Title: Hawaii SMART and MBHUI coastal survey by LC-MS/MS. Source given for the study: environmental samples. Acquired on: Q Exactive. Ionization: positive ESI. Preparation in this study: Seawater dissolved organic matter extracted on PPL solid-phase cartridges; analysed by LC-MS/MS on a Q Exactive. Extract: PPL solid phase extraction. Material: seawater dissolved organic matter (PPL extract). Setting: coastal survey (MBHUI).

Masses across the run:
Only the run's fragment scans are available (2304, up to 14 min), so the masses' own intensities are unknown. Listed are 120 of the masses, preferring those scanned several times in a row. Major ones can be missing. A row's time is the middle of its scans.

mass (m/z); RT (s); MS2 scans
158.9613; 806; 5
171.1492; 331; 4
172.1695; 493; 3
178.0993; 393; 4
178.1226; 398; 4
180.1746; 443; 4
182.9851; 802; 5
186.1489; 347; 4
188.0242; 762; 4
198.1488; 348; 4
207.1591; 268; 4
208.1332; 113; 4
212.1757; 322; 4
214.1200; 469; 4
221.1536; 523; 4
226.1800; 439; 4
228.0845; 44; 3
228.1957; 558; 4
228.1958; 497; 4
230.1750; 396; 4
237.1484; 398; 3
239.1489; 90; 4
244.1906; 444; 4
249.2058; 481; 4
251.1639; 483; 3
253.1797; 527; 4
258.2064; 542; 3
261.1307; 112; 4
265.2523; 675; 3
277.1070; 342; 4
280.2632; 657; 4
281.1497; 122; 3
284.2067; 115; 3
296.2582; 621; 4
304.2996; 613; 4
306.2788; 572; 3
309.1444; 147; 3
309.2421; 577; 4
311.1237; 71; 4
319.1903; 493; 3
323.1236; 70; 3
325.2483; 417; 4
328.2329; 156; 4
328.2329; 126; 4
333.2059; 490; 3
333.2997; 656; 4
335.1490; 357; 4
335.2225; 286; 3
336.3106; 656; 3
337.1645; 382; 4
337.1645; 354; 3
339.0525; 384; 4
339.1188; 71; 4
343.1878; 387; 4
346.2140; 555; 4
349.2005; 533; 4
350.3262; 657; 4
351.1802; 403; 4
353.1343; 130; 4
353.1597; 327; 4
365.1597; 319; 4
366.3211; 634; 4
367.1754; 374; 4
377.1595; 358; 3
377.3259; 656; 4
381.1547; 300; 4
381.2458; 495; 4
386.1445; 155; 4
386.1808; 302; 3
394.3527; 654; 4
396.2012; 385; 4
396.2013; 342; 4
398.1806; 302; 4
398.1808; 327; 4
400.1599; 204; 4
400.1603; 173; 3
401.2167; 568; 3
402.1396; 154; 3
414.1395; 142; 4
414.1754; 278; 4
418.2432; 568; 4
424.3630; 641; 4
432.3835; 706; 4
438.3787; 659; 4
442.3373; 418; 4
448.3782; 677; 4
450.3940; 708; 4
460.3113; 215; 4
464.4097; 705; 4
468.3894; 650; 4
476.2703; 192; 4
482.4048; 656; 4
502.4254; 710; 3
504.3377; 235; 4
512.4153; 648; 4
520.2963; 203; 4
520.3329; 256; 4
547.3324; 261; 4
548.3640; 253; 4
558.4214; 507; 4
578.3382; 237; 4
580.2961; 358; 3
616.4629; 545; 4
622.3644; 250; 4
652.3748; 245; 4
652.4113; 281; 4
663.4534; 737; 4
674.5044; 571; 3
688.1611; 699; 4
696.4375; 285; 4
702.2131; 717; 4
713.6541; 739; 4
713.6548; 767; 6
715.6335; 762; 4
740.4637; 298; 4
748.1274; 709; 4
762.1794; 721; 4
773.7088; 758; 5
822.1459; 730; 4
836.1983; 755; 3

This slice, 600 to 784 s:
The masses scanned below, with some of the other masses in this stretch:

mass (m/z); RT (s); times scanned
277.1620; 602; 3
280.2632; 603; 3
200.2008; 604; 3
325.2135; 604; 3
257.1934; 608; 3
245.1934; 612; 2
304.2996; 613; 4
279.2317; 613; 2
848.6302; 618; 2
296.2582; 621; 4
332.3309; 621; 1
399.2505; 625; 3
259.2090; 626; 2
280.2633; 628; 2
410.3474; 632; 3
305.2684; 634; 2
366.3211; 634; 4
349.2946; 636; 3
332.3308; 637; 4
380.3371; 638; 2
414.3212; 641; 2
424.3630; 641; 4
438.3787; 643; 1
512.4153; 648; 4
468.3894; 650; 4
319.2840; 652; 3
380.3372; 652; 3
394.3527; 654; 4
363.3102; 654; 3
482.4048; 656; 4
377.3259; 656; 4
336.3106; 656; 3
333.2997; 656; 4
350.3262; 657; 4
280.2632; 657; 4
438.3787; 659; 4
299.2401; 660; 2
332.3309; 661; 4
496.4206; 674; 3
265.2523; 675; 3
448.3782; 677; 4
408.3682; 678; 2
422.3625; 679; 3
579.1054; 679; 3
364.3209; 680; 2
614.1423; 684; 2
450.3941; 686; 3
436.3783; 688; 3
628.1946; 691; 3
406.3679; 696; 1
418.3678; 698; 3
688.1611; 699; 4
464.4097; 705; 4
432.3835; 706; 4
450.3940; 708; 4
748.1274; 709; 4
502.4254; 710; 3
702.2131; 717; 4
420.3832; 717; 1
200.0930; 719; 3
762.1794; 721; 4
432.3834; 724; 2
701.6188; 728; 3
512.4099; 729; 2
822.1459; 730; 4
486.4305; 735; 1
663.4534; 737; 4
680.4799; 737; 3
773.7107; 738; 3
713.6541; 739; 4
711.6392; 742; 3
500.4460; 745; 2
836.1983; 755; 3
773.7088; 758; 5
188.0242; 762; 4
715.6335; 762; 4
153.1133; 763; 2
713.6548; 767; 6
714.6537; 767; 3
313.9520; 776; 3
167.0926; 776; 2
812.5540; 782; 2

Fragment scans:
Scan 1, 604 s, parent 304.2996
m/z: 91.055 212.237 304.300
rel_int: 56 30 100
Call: Ion formula C21H38N+; adduct and structure open. Confidence 1.00.
Peak formulas, by exact mass: 91.055 = C7H7+ | 212.237 = C14H30N+ (C7H8 lost) | 304.300 = precursor

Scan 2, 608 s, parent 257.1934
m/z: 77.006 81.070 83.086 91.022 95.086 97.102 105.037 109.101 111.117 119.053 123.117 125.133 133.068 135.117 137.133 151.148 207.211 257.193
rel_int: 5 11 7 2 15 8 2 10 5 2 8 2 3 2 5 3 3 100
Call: Ion formula C15H29OS+; adduct and structure open. Confidence 0.95.
Peak formulas, by exact mass: 77.006 = C2H5OS+ | 81.070 = C6H9+ | 83.086 = C6H11+ | 91.022 = C3H7OS+ | 95.086 = C7H11+ | 97.102 = C7H13+ | 105.037 = C4H9OS+ | 109.101 = C8H13+ | 111.117 = C8H15+ | 119.053 = C5H11OS+ | 123.117 = C9H15+ | 125.133 = C9H17+ | 133.068 = C6H13OS+ | 135.117 = C10H15+ | 137.133 = C10H17+ | 151.148 = C11H19+ | 207.211 = C15H27+ (H2OS lost) | 257.193 = precursor

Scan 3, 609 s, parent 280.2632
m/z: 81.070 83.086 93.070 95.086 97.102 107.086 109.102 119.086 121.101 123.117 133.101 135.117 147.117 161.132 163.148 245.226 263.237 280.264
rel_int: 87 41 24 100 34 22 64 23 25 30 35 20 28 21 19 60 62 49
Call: Ion formula C18H34NO+; adduct and structure open. Confidence 0.99.
Peak formulas, by exact mass: 81.070 = C6H9+ | 83.086 = C6H11+ | 93.070 = C7H9+ | 95.086 = C7H11+ | 97.102 = C7H13+ | 107.086 = C8H11+ | 109.102 = C8H13+ | 119.086 = C9H11+ | 121.101 = C9H13+ | 123.117 = C9H15+ | 133.101 = C10H13+ | 135.117 = C10H15+ | 147.117 = C11H15+ | 163.148 = C12H19+ | 245.226 = C18H29+ (H2O + NH3 lost) | 263.237 = C18H31O+ (NH3 lost) | 280.264 = precursor

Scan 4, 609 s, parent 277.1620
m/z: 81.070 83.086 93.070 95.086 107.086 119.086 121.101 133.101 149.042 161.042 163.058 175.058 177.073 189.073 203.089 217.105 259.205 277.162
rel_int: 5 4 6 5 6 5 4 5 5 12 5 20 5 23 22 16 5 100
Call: Ion formula C17H25OS+; adduct and structure open. Confidence 0.91.
Peak formulas, by exact mass: 81.070 = C6H9+ | 83.086 = C6H11+ | 93.070 = C7H9+ | 95.086 = C7H11+ | 107.086 = C8H11+ | 119.086 = C9H11+ | 121.101 = C9H13+ | 133.101 = C10H13+ | 149.042 = C9H9S+ | 161.042 = C10H9S+ | 163.058 = C10H11S+ | 175.058 = C11H11S+ | 177.073 = C11H13S+ | 189.073 = C12H13S+ (C5H12O lost) | 203.089 = C13H15S+ (C4H10O lost) | 217.105 = C14H17S+ (C3H8O lost) | 277.162 = precursor

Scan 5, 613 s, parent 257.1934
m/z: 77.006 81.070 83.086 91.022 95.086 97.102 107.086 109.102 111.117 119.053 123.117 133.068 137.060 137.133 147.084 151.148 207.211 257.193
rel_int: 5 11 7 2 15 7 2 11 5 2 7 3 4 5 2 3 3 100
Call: Ion formula C15H29OS+; adduct and structure open. Confidence 0.95.
Peak formulas, by exact mass: 77.006 = C2H5OS+ | 81.070 = C6H9+ | 83.086 = C6H11+ | 91.022 = C3H7OS+ | 95.086 = C7H11+ | 97.102 = C7H13+ | 107.086 = C8H11+ | 109.102 = C8H13+ | 111.117 = C8H15+ | 119.053 = C5H11OS+ | 123.117 = C9H15+ | 133.068 = C6H13OS+ | 137.133 = C10H17+ | 147.084 = C7H15OS+ | 151.148 = C11H19+ | 207.211 = C15H27+ (H2OS lost) | 257.193 = precursor

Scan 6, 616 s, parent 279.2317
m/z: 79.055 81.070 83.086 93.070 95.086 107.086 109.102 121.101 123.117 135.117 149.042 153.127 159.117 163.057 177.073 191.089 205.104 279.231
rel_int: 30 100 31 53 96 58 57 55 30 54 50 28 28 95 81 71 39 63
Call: Ion formula C18H31O2+; adduct and structure open. Confidence 1.00.
Peak formulas, by exact mass: 79.055 = C6H7+ | 81.070 = C6H9+ | 83.086 = C6H11+ | 93.070 = C7H9+ | 95.086 = C7H11+ | 107.086 = C8H11+ | 109.102 = C8H13+ | 121.101 = C9H13+ | 123.117 = C9H15+ | 135.117 = C10H15+ | 153.127 = C10H17O+ | 279.231 = precursor

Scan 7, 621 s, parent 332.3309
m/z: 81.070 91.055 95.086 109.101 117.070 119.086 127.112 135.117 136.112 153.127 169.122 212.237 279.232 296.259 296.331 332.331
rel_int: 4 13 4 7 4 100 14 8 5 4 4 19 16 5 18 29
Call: Ion formula C23H42N+; adduct and structure open. Confidence 1.00.
Peak formulas, by exact mass: 81.070 = C6H9+ | 91.055 = C7H7+ | 109.101 = C8H13+ | 117.070 = C9H9+ | 119.086 = C9H11+ | 135.117 = C10H15+ | 136.112 = C9H14N+ | 212.237 = C14H30N+ | 332.331 = precursor

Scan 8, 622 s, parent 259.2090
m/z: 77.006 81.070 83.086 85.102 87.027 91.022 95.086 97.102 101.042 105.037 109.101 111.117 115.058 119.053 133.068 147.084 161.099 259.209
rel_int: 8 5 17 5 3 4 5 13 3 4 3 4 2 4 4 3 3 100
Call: Likely formula C15H30OS ([M+H]+, ion C15H31OS+). Confidence 0.91.
Peak formulas, by exact mass: 77.006 = C2H5OS+ | 81.070 = C6H9+ | 83.086 = C6H11+ | 85.102 = C6H13+ | 87.027 = C4H7S+ | 91.022 = C3H7OS+ | 95.086 = C7H11+ | 97.102 = C7H13+ | 101.042 = C5H9S+ | 105.037 = C4H9OS+ | 109.101 = C8H13+ | 111.117 = C8H15+ | 115.058 = C6H11S+ | 119.053 = C5H11OS+ | 133.068 = C6H13OS+ | 147.084 = C7H15OS+ | 161.099 = C8H17OS+ (C7H14 lost) | 259.209 = precursor

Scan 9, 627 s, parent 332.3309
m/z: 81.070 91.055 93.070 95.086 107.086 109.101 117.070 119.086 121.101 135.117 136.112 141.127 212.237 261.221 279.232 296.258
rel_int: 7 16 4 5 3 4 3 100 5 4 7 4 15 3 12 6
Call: Ion formula C23H42N+; adduct and structure open. Confidence 0.92.
Peak formulas, by exact mass: 81.070 = C6H9+ | 91.055 = C7H7+ | 95.086 = C7H11+ | 109.101 = C8H13+ | 119.086 = C9H11+ | 121.101 = C9H13+ | 135.117 = C10H15+ | 136.112 = C9H14N+ | 212.237 = C14H30N+

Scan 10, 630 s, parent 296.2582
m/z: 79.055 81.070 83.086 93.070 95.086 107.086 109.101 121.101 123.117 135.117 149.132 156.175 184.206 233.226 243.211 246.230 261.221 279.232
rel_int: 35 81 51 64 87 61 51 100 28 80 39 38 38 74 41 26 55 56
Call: Ion formula C18H34NO2+; adduct and structure open. Confidence 0.99.
Peak formulas, by exact mass: 79.055 = C6H7+ | 81.070 = C6H9+ | 83.086 = C6H11+ | 93.070 = C7H9+ | 95.086 = C7H11+ | 107.086 = C8H11+ | 109.101 = C8H13+ | 121.101 = C9H13+ | 123.117 = C9H15+ | 135.117 = C10H15+ | 149.132 = C11H17+ | 156.175 = C10H22N+ | 184.206 = C12H26N+ | 233.226 = C17H29+ (CH5NO2 lost)

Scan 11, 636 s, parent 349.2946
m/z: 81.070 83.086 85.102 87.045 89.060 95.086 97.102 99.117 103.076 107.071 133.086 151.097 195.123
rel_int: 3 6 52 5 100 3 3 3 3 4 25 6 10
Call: Ion formula C19H41O5+; adduct and structure open. Confidence 1.00.
Peak formulas, by exact mass: 83.086 = C6H11+ | 85.102 = C6H13+ | 87.045 = C4H7O2+ | 151.097 = C6H15O4+ | 195.123 = C8H19O5+

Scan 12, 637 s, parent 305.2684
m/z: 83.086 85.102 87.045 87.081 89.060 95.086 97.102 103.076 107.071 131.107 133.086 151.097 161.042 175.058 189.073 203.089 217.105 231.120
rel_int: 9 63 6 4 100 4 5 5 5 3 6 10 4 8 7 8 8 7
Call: Likely formula C17H36O4 ([M+H]+, ion C17H37O4+). Confidence 0.96.
Ranked candidates for C17H36O4 [M+H]+: CCCCCCCCCCOCCOCCOCC(C)O (in silico) 0.17 | CCCCCCCCCCOCCOCCOCCCO (in silico) 0.03 | something else 0.80
Peak formulas, by exact mass: 83.086 = C6H11+ | 85.102 = C6H13+ | 87.045 = C4H7O2+ | 87.081 = C5H11O+ | 97.102 = C7H13+ | 103.076 = C5H11O2+ | 107.071 = C4H11O3+ | 151.097 = C6H15O4+

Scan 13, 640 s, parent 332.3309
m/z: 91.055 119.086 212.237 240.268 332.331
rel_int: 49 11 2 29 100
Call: [M]+ of C23H42N: Benzyl-dimethyl-tetradecylammonium, CCCCCCCCCCCCCC[N+](C)(C)Cc1ccccc1, or an isomer much like it. Confidence 0.98. Class: Benzene and substituted derivatives.
Peak formulas, by exact mass: 91.055 = C7H7+ | 119.086 = C9H11+ | 332.331 = precursor

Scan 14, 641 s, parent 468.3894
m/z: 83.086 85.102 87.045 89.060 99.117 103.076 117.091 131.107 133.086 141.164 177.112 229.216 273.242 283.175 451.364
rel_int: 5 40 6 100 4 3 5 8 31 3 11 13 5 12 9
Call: Likely formula C24H50O7 ([M+NH4]+, ion C24H54NO7+). Confidence 0.99.
Peak formulas, by exact mass: 83.086 = C6H11+ | 85.102 = C6H13+ | 87.045 = C4H7O2+ | 99.117 = C7H15+ | 117.091 = C6H13O2+ | 131.107 = C7H15O2+ | 229.216 = C14H29O2+ | 283.175 = C12H27O7+ | 451.364 = C24H51O7+ (NH3 lost)

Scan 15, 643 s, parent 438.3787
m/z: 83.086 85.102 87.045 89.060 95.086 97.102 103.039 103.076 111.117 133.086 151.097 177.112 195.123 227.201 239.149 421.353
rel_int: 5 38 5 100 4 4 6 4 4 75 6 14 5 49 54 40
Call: Likely formula C23H48O6 ([M+NH4]+, ion C23H52NO6+). Confidence 0.94.
Ranked candidates for C23H48O6 [M+NH4]+: 2-[2-[2-[2-(2-tridecoxyethoxy)ethoxy]ethoxy]ethoxy]ethanol, CCCCCCCCCCCCCOCCOCCOCCOCCOCCO 0.45 | something else 0.55
Peak formulas, by exact mass: 83.086 = C6H11+ | 85.102 = C6H13+ | 87.045 = C4H7O2+ | 97.102 = C7H13+ | 103.039 = C4H7O3+ | 103.076 = C5H11O2+ | 111.117 = C8H15+ | 151.097 = C6H15O4+ | 195.123 = C8H19O5+ | 227.201 = C14H27O2+ | 239.149 = C10H23O6+ | 421.353 = C23H49O6+ (NH3 lost)

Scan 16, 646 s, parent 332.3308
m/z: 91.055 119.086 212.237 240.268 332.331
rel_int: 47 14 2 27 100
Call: [M]+ of C23H42N: Benzyl-dimethyl-tetradecylammonium, CCCCCCCCCCCCCC[N+](C)(C)Cc1ccccc1, or an isomer much like it. Confidence 0.97. Class: Benzene and substituted derivatives.
Peak formulas, by exact mass: 91.055 = C7H7+ | 119.086 = C9H11+ | 240.268 = C16H34N+ (C7H8 lost) | 332.331 = precursor

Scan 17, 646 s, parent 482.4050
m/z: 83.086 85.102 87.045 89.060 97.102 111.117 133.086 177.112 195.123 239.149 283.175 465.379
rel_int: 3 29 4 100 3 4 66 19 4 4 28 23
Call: Likely formula C25H52O7 ([M+NH4]+, ion C25H56NO7+). Confidence 0.99.
Peak formulas, by exact mass: 85.102 = C6H13+ | 87.045 = C4H7O2+ | 195.123 = C8H19O5+ | 239.149 = C10H23O6+ | 283.175 = C12H27O7+ | 465.379 = C25H53O7+ (NH3 lost)

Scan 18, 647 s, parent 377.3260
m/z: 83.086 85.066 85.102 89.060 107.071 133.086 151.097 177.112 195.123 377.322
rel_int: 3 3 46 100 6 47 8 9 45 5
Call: Ion formula C21H45O5+; adduct and structure open. Confidence 1.00.
Peak formulas, by exact mass: 85.102 = C6H13+ | 107.071 = C4H11O3+ | 151.097 = C6H15O4+ | 195.123 = C8H19O5+

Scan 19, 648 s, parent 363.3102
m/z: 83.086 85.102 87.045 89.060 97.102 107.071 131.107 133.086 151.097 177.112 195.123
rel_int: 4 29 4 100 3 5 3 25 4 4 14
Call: Ion formula C20H43O5+; adduct and structure open. Confidence 1.00. Class: Organooxygen compounds.
Peak formulas, by exact mass: 85.102 = C6H13+ | 107.071 = C4H11O3+ | 151.097 = C6H15O4+ | 195.123 = C8H19O5+

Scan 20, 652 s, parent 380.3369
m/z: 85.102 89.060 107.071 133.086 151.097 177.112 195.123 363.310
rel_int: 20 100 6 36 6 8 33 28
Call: Likely 3,6,9,12-Tetraoxatetracosan-1-ol, CCCCCCCCCCCCOCCOCCOCCOCCO or a close isomer (C20H42O5, [M+NH4]+). Confidence 0.83. Class: Organooxygen compounds.
Peak formulas, by exact mass: 85.102 = C6H13+ | 107.071 = C4H11O3+ | 151.097 = C6H15O4+ | 195.123 = C8H19O5+

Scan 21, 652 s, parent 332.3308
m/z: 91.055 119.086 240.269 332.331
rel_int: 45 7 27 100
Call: [M]+ of C23H42N: Benzyl-dimethyl-tetradecylammonium, CCCCCCCCCCCCCC[N+](C)(C)Cc1ccccc1, or an isomer much like it. Confidence 0.98.
Peak formulas, by exact mass: 91.055 = C7H7+ | 119.086 = C9H11+ | 240.269 = C16H34N+ (C7H8 lost) | 332.331 = precursor

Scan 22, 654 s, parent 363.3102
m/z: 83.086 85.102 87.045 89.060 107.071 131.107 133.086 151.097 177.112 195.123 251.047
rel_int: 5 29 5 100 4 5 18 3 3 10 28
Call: Elutes with scan 20, and together they fit one molecule, C20H42O5, as [M+NH4]+ there and [M+H]+ here. So this ion is probably C20H43O5+.
Peak formulas, by exact mass: 83.086 = C6H11+ | 85.102 = C6H13+ | 87.045 = C4H7O2+ | 107.071 = C4H11O3+ | 131.107 = C7H15O2+ | 195.123 = C8H19O5+

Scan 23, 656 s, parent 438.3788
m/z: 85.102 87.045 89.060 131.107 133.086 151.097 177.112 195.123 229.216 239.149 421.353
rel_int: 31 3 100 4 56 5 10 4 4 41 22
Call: Likely formula C23H48O6 ([M+NH4]+, ion C23H52NO6+). Confidence 0.99.
Peak formulas, by exact mass: 85.102 = C6H13+ | 151.097 = C6H15O4+ | 239.149 = C10H23O6+ | 421.353 = C23H49O6+ (NH3 lost)

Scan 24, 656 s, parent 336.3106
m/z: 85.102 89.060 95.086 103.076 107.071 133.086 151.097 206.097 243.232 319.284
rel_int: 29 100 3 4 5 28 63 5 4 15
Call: Likely Triethylene Glycol Monododecyl Ether, CCCCCCCCCCCCOCCOCCOCCO or a close isomer (C18H38O4, [M+NH4]+). Confidence 0.71.
Peak formulas, by exact mass: 85.102 = C6H13+ | 107.071 = C4H11O3+ | 151.097 = C6H15O4+ | 319.284 = C18H39O4+ (NH3 lost)

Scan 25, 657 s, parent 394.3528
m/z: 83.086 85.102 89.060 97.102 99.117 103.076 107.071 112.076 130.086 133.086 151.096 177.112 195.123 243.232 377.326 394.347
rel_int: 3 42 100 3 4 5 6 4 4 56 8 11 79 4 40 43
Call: Likely formula C21H44O5 ([M+NH4]+, ion C21H48NO5+). Confidence 0.99.
Ranked candidates for C21H44O5 [M+NH4]+: 2-[2-[2-(2-tridecoxyethoxy)ethoxy]ethoxy]ethanol, CCCCCCCCCCCCCOCCOCCOCCOCCO 0.39 | 2-[2-[2-[2-(11-methyldodecoxy)ethoxy]ethoxy]ethoxy]ethanol, CC(C)CCCCCCCCCCOCCOCCOCCOCCO 0.11 | CCCCCCCCCC(C)CCOCCOCCOCCOCCO (in silico) 0.03 | something else 0.47
Peak formulas, by exact mass: 85.102 = C6H13+ | 103.076 = C5H11O2+ | 107.071 = C4H11O3+ | 151.096 = C6H15O4+ | 195.123 = C8H19O5+ | 377.326 = C21H45O5+ (NH3 lost)

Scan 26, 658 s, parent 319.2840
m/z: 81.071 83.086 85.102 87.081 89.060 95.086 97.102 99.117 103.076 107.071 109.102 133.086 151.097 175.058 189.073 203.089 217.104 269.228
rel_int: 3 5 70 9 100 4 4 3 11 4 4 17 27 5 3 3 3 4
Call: Elutes with scan 24, and the two masses fit one molecule, C18H38O4, as [M+NH4]+ there and [M+H]+ here. That would make the ion C18H39O4+.
Ranked candidates for C18H38O4 [M+H]+: Triethylene Glycol Monododecyl Ether, CCCCCCCCCCCCOCCOCCOCCO 0.18 | 2-[2-[2-(3-methylundecoxy)ethoxy]ethoxy]ethanol, CCCCCCCCC(C)CCOCCOCCOCCO 0.04 | something else 0.78
Peak formulas, by exact mass: 83.086 = C6H11+ | 85.102 = C6H13+ | 87.081 = C5H11O+ | 103.076 = C5H11O2+ | 107.071 = C4H11O3+ | 151.097 = C6H15O4+

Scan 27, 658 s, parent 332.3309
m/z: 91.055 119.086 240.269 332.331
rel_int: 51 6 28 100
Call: [M]+ of C23H42N: Benzyl-dimethyl-tetradecylammonium, CCCCCCCCCCCCCC[N+](C)(C)Cc1ccccc1, or an isomer much like it. Confidence 0.98.
Peak formulas, by exact mass: 91.055 = C7H7+ | 119.086 = C9H11+ | 240.269 = C16H34N+ (C7H8 lost) | 332.331 = precursor

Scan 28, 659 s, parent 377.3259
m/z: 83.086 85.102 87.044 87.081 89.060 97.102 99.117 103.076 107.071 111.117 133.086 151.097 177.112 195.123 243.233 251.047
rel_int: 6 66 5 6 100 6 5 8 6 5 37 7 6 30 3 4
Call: Comes out with scan 25, and together they fit one molecule, C21H44O5, as [M+NH4]+ there and [M+H]+ here. The ion is then C21H45O5+.
Peak formulas, by exact mass: 83.086 = C6H11+ | 85.102 = C6H13+ | 87.044 = C4H7O2+ | 87.081 = C5H11O+ | 97.102 = C7H13+ | 99.117 = C7H15+ | 103.076 = C5H11O2+ | 107.071 = C4H11O3+ | 111.117 = C8H15+ | 151.097 = C6H15O4+ | 195.123 = C8H19O5+

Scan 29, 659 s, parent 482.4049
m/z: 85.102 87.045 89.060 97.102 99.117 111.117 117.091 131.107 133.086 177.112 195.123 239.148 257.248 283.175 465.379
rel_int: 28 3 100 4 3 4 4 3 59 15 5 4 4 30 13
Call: Likely formula C25H52O7 ([M+NH4]+, ion C25H56NO7+). Confidence 0.98.
Peak formulas, by exact mass: 85.102 = C6H13+ | 97.102 = C7H13+ | 195.123 = C8H19O5+ | 465.379 = C25H53O7+ (NH3 lost)

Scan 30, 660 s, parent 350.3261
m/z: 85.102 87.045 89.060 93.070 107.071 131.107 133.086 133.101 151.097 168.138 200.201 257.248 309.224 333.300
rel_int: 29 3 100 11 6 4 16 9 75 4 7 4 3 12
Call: Likely formula C19H40O4 ([M+NH4]+, ion C19H44NO4+). Confidence 0.94.
Ranked candidates for C19H40O4 [M+NH4]+: 2-[2-(2-tridecoxyethoxy)ethoxy]ethanol, CCCCCCCCCCCCCOCCOCCOCCO 0.46 | 2-[2-[2-(11-methyldodecoxy)ethoxy]ethoxy]ethanol, CC(C)CCCCCCCCCCOCCOCCOCCO 0.05 | CCCCCCCCCCCCOCCCOCCOCCO (in silico) 0.03 | something else 0.46
Peak formulas, by exact mass: 85.102 = C6H13+ | 93.070 = C7H9+ | 107.071 = C4H11O3+ | 133.101 = C10H13+ | 151.097 = C6H15O4+ | 168.138 = C10H18NO+ | 333.300 = C19H41O4+ (NH3 lost)

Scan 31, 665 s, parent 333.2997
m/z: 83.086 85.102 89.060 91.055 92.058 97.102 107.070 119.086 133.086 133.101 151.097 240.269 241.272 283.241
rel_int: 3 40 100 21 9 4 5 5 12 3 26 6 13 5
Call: Appears at about the same time as scan 30, and together they fit one molecule, C19H40O4, as [M+NH4]+ there and [M+H]+ here. [M+H]+ of C19H40O4; a weak lead is 2-[2-(2-tridecoxyethoxy)ethoxy]ethanol, CCCCCCCCCCCCCOCCOCCOCCO or something close to it. Confidence 0.60.
Peak formulas, by exact mass: 85.102 = C6H13+ | 91.055 = C7H7+ | 107.070 = C4H11O3+ | 119.086 = C9H11+ | 151.097 = C6H15O4+

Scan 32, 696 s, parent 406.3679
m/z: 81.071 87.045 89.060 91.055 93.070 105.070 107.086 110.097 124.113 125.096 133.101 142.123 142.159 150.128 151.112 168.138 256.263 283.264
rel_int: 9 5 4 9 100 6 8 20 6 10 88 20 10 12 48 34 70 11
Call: Ion formula C26H48NO2+; adduct and structure open. Confidence 0.96.
Peak formulas, by exact mass: 81.071 = C6H9+ | 87.045 = C4H7O2+ | 91.055 = C7H7+ | 93.070 = C7H9+ | 105.070 = C8H9+ | 107.086 = C8H11+ | 110.097 = C7H12N+ | 124.113 = C8H14N+ | 125.096 = C8H13O+ | 133.101 = C10H13+ | 142.123 = C8H16NO+ | 142.159 = C9H20N+ | 150.128 = C10H16N+ | 151.112 = C10H15O+ | 168.138 = C10H18NO+ | 256.263 = C16H34NO+ | 283.264 = C18H35O2+

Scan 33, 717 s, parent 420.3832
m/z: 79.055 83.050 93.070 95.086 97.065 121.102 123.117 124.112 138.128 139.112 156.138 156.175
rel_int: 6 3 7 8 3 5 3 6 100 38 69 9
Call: Ion formula C27H50NO2+; adduct and structure open. Confidence 0.97.
Peak formulas, by exact mass: 79.055 = C6H7+ | 93.070 = C7H9+ | 95.086 = C7H11+ | 121.102 = C9H13+ | 124.112 = C8H14N+ | 138.128 = C9H16N+ | 139.112 = C9H15O+ | 156.138 = C9H18NO+ | 156.175 = C10H22N+

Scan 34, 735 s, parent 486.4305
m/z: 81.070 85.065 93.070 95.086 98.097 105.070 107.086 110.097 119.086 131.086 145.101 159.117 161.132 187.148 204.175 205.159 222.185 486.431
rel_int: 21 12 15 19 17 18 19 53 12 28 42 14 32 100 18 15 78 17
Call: Ion formula C32H56NO2+; adduct and structure open. Confidence 0.98.
Peak formulas, by exact mass: 81.070 = C6H9+ | 85.065 = C5H9O+ | 93.070 = C7H9+ | 95.086 = C7H11+ | 98.097 = C6H12N+ | 105.070 = C8H9+ | 107.086 = C8H11+ | 110.097 = C7H12N+ | 119.086 = C9H11+ | 131.086 = C10H11+ | 145.101 = C11H13+ | 159.117 = C12H15+ | 161.132 = C12H17+ | 187.148 = C14H19+ | 204.175 = C14H22N+ | 205.159 = C14H21O+ | 222.185 = C14H24NO+ | 486.431 = precursor

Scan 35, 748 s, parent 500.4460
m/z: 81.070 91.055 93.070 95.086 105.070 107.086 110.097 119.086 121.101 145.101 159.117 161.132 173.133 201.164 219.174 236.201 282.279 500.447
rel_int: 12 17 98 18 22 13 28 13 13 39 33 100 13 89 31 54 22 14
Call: Ion formula C33H58NO2+; adduct and structure open. Confidence 0.91.
Peak formulas, by exact mass: 81.070 = C6H9+ | 91.055 = C7H7+ | 93.070 = C7H9+ | 95.086 = C7H11+ | 105.070 = C8H9+ | 107.086 = C8H11+ | 110.097 = C7H12N+ | 119.086 = C9H11+ | 121.101 = C9H13+ | 145.101 = C11H13+ | 159.117 = C12H15+ | 161.132 = C12H17+ | 173.133 = C13H17+ | 201.164 = C15H21+ | 219.174 = C15H23O+ | 236.201 = C15H26NO+ | 282.279 = C18H36NO+ | 500.447 = precursor

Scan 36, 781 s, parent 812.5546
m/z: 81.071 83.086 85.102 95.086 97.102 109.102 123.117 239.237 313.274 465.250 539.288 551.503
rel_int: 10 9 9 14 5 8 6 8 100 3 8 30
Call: Fragments are those of a sulfoquinovosyldiacylglycerol. Mass fits SQDG 16:0_16:0, C41H78O12S, as [M+NH4]+.
Peak formulas, by exact mass: 81.071 = C6H9+ | 83.086 = C6H11+ | 85.102 = C6H13+ | 95.086 = C7H11+ | 97.102 = C7H13+ | 109.102 = C8H13+ | 123.117 = C9H15+ | 239.237 = C16H31O+

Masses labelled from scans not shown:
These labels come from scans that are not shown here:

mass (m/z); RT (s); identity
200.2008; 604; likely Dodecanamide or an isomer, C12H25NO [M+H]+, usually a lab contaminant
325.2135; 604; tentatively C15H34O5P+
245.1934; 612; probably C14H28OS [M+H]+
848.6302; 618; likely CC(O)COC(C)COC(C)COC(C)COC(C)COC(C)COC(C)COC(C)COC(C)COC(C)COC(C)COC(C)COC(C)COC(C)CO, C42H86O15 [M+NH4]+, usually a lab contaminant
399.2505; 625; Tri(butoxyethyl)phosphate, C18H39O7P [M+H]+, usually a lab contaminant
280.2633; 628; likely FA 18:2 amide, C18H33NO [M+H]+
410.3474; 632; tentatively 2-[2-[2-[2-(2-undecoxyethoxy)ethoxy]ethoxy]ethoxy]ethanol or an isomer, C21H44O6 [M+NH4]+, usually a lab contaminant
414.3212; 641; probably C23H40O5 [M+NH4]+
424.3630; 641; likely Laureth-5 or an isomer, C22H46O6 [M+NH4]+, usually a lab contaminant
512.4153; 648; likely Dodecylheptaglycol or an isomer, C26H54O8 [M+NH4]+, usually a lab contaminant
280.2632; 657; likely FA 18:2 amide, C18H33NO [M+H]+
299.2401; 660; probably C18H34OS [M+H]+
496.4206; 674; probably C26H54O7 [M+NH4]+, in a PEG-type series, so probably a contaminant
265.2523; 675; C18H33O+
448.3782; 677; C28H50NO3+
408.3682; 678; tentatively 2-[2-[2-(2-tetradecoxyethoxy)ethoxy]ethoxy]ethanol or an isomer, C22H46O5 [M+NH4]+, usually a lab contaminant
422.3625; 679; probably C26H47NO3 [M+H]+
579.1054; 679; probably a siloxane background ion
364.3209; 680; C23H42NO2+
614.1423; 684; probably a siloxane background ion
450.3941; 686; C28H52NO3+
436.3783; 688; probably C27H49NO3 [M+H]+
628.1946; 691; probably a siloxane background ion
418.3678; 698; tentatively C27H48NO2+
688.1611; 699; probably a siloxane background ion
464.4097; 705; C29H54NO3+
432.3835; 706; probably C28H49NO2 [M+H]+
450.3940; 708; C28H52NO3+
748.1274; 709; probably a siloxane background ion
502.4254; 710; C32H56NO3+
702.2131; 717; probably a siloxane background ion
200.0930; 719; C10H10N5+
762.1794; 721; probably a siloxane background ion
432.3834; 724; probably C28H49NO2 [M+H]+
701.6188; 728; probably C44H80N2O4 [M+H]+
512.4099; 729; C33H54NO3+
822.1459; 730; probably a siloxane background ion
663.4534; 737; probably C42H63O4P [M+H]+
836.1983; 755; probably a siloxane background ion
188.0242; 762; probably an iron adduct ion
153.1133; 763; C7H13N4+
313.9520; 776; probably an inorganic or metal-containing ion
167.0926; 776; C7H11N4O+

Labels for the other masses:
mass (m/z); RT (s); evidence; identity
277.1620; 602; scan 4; C17H25OS+
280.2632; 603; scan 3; C18H34NO+
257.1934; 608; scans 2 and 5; C15H29OS+
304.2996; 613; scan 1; C21H38N+
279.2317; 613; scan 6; C18H31O2+
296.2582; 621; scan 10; C18H34NO2+
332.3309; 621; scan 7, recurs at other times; C23H42N+ (perhaps background, or a peak's tail)
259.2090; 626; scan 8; probably C15H30OS [M+H]+
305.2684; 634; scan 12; probably C17H36O4 [M+H]+
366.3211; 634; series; likely an ethoxylated polymer, one of a series 44.026 Da apart in neutral mass
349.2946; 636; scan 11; C19H41O5+
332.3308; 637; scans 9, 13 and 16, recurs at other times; Benzyl-dimethyl-tetradecylammonium or an isomer, C23H42N [M]+, usually a lab contaminant (perhaps background, or a peak's tail)
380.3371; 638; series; likely an ethoxylated polymer, one of a series 44.026 Da apart in neutral mass
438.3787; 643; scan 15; probably C23H48O6 [M+NH4]+, in a PEG-type series, so probably a contaminant
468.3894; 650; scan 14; probably C24H50O7 [M+NH4]+, in a PEG-type series, so probably a contaminant
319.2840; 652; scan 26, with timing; probably [M+H]+ of the molecule that gives 336.3106 (likely Triethylene Glycol Monododecyl Ether or an isomer), usually a lab contaminant
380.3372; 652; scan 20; likely 3,6,9,12-Tetraoxatetracosan-1-ol or an isomer, C20H42O5 [M+NH4]+, usually a lab contaminant
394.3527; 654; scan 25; probably C21H44O5 [M+NH4]+, in a PEG-type series, so probably a contaminant
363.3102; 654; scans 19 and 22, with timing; probably [M+H]+ of the molecule that gives 380.3372 (likely 3,6,9,12-Tetraoxatetracosan-1-ol or an isomer), usually a lab contaminant
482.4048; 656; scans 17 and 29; probably C25H52O7 [M+NH4]+, in a PEG-type series, so probably a contaminant
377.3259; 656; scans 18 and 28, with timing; probably [M+H]+ of the molecule that gives 394.3527 (C21H44O5), in a PEG-type series, so probably a contaminant
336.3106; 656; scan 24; likely Triethylene Glycol Monododecyl Ether or an isomer, C18H38O4 [M+NH4]+, usually a lab contaminant
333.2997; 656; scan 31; tentatively 2-[2-(2-tridecoxyethoxy)ethoxy]ethanol or an isomer, C19H40O4 [M+H]+, usually a lab contaminant
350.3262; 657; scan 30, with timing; probably [M+NH4]+ of the molecule that gives 333.2997 (tentatively 2-[2-(2-tridecoxyethoxy)ethoxy]ethanol or an isomer), usually a lab contaminant
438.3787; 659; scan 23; probably C23H48O6 [M+NH4]+, in a PEG-type series, so probably a contaminant
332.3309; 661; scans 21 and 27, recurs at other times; Benzyl-dimethyl-tetradecylammonium or an isomer, C23H42N [M]+, usually a lab contaminant (perhaps background, or a peak's tail)
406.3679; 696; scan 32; C26H48NO2+
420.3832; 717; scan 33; C27H50NO2+
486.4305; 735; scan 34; C32H56NO2+
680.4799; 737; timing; probably [M+NH4]+ of the molecule that gives 663.4534 (C42H63O4P)
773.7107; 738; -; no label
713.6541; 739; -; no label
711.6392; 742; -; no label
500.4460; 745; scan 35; C33H58NO2+
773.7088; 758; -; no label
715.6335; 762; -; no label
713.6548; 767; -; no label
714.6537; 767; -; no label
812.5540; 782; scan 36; SQDG 16:0_16:0, C41H78O12S [M+NH4]+

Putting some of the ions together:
- At 652 s, 2 masses probably come from one molecule, likely 3,6,9,12-Tetraoxatetracosan-1-ol or an isomer (C20H42O5), usually a lab contaminant: 380.3372 [M+NH4]+ and 363.3102 [M+H]+.
- At 654 s, 2 masses probably come from one molecule, C21H44O5, in a PEG-type series, so probably a contaminant: 394.3527 [M+NH4]+ and 377.3259 [M+H]+.
- At 656 s, 2 masses probably come from one molecule, likely Triethylene Glycol Monododecyl Ether or an isomer (C18H38O4), usually a lab contaminant: 336.3106 [M+NH4]+ and 319.2840 [M+H]+.
- At 656 s, 2 masses probably come from one molecule, tentatively 2-[2-(2-tridecoxyethoxy)ethoxy]ethanol or an isomer (C19H40O4), usually a lab contaminant: 333.2997 [M+H]+ and 350.3262 [M+NH4]+.
- At 737 s, 2 masses probably come from one molecule, C42H63O4P: 663.4534 [M+H]+ and 680.4799 [M+NH4]+.